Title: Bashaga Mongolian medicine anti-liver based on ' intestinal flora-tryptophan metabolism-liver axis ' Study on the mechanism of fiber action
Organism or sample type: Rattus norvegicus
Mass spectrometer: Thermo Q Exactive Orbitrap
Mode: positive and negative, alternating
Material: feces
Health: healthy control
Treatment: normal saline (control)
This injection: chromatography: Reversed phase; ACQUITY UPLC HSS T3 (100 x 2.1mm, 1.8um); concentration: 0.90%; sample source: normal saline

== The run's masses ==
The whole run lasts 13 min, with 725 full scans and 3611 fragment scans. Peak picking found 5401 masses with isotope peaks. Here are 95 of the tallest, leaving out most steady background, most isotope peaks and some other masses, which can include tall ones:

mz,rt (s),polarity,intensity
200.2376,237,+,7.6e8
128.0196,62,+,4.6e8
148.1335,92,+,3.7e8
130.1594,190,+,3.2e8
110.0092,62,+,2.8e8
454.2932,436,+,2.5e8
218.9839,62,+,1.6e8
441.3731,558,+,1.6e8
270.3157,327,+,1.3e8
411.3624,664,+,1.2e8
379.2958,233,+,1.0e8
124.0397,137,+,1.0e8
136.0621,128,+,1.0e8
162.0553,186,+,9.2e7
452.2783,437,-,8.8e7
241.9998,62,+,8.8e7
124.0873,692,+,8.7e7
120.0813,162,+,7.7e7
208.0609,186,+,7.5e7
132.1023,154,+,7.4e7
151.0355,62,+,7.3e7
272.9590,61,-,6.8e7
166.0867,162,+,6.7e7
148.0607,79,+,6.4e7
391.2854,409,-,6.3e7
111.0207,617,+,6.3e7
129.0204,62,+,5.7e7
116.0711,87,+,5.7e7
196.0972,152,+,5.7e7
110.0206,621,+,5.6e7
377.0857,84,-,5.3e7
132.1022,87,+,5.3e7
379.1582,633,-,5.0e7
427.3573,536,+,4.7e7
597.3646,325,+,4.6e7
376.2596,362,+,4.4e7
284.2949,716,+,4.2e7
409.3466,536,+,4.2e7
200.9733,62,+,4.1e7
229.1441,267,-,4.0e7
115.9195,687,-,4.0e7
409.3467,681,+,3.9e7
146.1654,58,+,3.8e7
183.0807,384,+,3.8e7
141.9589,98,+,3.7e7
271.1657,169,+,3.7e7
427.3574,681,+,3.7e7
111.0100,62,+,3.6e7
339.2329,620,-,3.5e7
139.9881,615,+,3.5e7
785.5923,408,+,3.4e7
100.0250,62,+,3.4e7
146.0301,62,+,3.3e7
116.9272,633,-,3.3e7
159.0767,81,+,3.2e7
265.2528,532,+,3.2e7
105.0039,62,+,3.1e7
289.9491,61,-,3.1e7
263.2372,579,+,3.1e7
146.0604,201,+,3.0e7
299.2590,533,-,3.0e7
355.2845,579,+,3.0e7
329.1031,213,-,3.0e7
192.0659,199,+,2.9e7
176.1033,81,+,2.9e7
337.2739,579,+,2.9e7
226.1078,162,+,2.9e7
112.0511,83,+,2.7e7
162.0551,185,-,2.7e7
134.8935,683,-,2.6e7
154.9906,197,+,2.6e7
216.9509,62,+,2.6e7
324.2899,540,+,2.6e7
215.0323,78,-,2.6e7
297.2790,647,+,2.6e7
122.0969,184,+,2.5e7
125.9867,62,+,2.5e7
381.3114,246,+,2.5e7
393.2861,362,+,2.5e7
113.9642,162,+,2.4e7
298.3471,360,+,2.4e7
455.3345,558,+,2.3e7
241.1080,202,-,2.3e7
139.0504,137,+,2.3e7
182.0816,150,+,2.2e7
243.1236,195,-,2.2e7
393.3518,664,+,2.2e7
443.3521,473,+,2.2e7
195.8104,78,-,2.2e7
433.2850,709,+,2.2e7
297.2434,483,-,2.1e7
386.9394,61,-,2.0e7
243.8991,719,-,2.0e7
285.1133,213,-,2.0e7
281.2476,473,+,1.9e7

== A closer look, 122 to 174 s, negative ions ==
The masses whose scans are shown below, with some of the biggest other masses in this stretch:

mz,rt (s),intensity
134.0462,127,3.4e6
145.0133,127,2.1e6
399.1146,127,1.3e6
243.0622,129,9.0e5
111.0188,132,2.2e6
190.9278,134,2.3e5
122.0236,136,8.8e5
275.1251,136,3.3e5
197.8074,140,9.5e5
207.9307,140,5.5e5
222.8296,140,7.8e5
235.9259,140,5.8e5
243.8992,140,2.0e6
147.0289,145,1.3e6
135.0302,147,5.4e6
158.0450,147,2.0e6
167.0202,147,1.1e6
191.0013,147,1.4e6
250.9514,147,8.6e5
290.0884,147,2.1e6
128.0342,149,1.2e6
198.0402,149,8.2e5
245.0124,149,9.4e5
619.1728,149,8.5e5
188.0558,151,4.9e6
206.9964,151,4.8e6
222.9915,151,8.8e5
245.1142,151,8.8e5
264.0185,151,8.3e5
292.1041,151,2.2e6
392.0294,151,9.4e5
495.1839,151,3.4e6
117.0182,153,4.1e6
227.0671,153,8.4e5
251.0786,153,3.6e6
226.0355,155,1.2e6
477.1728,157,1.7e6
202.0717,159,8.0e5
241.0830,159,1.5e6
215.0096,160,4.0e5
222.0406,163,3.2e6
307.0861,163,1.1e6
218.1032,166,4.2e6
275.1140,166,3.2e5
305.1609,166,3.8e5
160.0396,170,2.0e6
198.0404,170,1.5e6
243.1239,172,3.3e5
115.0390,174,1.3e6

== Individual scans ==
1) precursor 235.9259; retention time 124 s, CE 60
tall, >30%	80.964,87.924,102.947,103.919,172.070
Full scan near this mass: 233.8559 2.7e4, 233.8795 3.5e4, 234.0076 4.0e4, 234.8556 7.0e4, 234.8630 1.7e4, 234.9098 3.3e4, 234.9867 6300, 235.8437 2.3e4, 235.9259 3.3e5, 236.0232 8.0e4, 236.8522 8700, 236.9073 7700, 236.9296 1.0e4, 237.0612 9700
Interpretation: Likely inorganic or metal-containing ion. Confidence 0.65.

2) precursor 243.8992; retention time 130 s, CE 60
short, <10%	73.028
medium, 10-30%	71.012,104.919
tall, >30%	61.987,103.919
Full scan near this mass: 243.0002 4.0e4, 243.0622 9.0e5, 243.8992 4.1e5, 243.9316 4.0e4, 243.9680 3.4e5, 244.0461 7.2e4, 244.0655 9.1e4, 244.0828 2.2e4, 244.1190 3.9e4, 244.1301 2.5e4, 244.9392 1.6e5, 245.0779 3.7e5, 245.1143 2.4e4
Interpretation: Likely inorganic or metal-containing ion. Confidence 0.80. The spectrum may be mixed.

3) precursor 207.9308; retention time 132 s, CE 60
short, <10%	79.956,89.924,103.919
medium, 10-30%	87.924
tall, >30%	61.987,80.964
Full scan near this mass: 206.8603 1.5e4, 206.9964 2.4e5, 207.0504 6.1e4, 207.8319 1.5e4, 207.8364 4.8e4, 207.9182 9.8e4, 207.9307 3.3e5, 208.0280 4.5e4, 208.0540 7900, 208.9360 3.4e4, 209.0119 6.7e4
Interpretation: Likely inorganic or metal-containing ion. Confidence 0.80.

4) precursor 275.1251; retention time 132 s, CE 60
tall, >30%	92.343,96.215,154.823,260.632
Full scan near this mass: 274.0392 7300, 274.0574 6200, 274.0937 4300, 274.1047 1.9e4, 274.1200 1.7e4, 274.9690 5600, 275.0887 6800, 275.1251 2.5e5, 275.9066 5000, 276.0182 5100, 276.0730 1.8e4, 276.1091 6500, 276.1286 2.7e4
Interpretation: Tentative composition C11H19N2O6-. A better scan would help confirm this. Some main peaks are unassigned, so the spectrum may be mixed.

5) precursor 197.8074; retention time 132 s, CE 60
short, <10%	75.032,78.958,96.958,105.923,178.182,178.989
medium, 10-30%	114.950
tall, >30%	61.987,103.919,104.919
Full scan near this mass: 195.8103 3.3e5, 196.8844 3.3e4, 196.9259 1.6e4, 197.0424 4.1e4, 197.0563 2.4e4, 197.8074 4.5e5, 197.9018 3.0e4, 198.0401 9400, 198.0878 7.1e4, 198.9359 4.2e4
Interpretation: Likely inorganic or metal-containing ion. Confidence 0.80.

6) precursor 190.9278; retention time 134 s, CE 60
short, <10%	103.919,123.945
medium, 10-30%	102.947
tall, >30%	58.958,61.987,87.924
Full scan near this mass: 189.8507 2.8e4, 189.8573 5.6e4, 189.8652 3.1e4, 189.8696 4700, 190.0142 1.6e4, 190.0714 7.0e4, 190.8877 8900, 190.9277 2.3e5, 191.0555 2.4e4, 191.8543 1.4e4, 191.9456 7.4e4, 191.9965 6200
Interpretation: Likely inorganic or metal-containing ion. Confidence 0.80.

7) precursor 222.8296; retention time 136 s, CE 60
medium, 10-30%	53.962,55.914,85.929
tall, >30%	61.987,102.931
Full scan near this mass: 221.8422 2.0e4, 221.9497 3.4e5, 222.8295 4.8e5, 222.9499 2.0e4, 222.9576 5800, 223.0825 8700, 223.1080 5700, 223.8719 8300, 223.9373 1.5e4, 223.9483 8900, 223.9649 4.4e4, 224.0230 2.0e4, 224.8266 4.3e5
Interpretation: Likely inorganic or metal-containing ion. A better scan would help confirm this. Confidence 0.78.

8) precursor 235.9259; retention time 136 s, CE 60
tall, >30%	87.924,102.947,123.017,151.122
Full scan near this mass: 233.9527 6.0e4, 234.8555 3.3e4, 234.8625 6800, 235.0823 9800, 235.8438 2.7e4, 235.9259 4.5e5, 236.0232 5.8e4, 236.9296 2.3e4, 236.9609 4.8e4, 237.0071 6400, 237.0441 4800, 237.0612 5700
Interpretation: Likely inorganic or metal-containing ion. A better scan would help confirm this. Confidence 0.78.

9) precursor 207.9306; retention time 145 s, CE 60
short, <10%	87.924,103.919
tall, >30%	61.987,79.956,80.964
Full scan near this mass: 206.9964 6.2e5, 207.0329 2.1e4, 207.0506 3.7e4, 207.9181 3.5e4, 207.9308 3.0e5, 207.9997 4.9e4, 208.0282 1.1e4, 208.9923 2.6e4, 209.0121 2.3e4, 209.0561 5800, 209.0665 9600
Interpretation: Likely inorganic or metal-containing ion. Confidence 0.80.

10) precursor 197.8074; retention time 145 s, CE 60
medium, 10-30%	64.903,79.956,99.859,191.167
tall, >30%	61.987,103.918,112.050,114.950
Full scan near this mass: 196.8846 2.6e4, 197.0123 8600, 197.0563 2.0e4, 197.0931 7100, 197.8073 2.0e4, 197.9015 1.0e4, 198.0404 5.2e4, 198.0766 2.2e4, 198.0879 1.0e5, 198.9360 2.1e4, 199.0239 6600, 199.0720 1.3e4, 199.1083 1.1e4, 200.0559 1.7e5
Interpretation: Likely inorganic or metal-containing ion. Confidence 0.65. The spectrum may be mixed.

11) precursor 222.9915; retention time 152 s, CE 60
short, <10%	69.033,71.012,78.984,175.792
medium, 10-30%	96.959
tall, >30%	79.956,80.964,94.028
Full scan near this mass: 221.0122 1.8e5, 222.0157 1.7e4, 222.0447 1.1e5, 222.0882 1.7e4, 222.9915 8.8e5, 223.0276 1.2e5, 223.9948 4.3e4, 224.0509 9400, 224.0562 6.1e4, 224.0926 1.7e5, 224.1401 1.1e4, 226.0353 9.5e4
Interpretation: Likely inorganic or metal-containing ion. Confidence 0.80.

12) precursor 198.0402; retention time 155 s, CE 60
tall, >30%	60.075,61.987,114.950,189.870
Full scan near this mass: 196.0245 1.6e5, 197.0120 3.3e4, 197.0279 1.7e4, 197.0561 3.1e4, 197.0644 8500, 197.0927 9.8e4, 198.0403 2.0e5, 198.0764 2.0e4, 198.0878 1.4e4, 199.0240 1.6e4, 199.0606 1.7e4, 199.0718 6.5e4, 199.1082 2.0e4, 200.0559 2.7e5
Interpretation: Likely inorganic or metal-containing ion. Confidence 0.65.

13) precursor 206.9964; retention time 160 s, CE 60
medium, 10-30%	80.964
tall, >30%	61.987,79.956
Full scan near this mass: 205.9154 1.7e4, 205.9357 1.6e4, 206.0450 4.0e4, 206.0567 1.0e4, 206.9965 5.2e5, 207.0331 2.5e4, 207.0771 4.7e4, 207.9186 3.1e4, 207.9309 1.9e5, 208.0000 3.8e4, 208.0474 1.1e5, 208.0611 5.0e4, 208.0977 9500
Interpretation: Tentative composition C6H7O6S-.

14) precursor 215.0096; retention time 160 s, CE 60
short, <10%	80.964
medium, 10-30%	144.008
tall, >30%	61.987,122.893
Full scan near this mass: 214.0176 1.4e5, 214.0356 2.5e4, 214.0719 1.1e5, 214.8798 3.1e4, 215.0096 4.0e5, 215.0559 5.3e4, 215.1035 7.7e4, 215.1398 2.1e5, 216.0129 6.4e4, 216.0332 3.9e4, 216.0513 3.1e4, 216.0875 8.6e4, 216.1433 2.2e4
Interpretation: Likely inorganic or metal-containing ion. Confidence 0.80. The spectrum may be mixed.

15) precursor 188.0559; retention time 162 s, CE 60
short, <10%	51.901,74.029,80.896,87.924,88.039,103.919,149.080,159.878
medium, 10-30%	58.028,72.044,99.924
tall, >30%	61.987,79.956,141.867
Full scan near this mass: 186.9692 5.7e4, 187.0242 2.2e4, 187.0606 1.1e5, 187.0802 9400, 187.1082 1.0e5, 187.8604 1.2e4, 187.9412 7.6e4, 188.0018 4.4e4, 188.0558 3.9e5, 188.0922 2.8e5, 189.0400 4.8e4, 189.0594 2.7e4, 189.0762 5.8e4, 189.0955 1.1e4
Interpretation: Tentative composition C7H10NO5-. A better scan would help confirm this. The spectrum may be mixed.

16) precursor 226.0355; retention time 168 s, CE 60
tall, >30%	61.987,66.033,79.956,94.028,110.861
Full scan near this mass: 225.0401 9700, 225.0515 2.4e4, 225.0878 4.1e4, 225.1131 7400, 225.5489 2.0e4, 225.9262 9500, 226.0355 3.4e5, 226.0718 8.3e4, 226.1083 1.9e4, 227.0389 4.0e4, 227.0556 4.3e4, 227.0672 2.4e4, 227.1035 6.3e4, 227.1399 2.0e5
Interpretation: Likely inorganic or metal-containing ion. A better scan would help confirm this. Confidence 0.78.

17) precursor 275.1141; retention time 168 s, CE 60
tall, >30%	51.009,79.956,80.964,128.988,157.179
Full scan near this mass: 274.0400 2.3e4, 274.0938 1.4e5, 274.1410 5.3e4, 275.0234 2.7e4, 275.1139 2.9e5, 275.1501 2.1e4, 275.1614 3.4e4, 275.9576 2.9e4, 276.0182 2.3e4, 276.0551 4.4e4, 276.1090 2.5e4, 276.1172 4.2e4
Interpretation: Tentative composition C12H19O7-. Some main peaks are unassigned, so the spectrum may be mixed.

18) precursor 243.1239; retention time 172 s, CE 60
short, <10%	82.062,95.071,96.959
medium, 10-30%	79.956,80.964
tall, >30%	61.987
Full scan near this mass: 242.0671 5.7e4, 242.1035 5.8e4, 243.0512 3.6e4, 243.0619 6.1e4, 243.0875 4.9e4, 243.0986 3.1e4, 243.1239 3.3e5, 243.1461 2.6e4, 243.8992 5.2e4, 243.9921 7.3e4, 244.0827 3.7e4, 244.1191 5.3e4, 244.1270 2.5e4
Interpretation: Likely inorganic or metal-containing ion. Confidence 0.80.

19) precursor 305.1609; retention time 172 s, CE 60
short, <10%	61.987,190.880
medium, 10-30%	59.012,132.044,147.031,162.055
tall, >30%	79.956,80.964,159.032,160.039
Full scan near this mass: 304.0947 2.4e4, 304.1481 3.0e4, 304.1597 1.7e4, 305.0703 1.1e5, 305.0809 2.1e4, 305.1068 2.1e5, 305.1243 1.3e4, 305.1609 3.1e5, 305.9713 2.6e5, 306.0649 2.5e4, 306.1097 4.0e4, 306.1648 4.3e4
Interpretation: Composition C14H25O7-; not identified further. Another ion of the same compound would help confirm this. Some main peaks are unassigned, so the spectrum may be mixed. The spectrum may be mixed.

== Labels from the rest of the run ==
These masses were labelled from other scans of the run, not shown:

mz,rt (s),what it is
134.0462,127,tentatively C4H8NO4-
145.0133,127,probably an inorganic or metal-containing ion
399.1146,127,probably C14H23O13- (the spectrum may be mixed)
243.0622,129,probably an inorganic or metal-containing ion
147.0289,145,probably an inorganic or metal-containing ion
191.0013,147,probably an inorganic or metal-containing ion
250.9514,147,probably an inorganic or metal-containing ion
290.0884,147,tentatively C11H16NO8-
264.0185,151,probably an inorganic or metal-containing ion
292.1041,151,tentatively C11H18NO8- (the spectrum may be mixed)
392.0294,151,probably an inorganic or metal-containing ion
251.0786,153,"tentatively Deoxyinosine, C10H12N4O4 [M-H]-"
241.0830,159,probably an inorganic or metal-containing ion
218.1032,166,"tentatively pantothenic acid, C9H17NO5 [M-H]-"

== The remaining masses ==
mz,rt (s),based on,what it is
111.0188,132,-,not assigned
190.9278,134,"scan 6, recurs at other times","probably an inorganic or metal-containing ion (perhaps background, or a peak's tail)"
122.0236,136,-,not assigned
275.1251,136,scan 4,tentatively C11H19N2O6- (the spectrum may be mixed)
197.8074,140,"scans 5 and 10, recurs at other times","probably an inorganic or metal-containing ion (perhaps background, or a peak's tail)"
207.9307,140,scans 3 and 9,probably an inorganic or metal-containing ion
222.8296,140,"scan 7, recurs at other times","probably an inorganic or metal-containing ion (perhaps background, or a peak's tail)"
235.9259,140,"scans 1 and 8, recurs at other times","probably an inorganic or metal-containing ion (perhaps background, or a peak's tail)"
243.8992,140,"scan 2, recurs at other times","probably an inorganic or metal-containing ion (perhaps background, or a peak's tail)"
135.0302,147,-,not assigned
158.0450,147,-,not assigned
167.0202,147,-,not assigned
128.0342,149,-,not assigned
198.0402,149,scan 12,probably an inorganic or metal-containing ion
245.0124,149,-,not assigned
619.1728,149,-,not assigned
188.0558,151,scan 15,tentatively C7H10NO5- (the spectrum may be mixed)
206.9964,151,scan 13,tentatively C6H7O6S-
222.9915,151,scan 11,probably an inorganic or metal-containing ion
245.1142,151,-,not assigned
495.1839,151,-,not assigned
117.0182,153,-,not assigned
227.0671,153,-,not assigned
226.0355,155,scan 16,probably an inorganic or metal-containing ion
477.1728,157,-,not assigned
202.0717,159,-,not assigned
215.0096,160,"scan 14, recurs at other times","probably an inorganic or metal-containing ion (perhaps background, or a peak's tail)"
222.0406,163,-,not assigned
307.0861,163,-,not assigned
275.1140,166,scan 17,tentatively C12H19O7- (the spectrum may be mixed)
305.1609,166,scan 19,probably C14H25O7- (the spectrum may be mixed)
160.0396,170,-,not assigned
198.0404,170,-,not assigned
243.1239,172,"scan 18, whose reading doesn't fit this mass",not assigned
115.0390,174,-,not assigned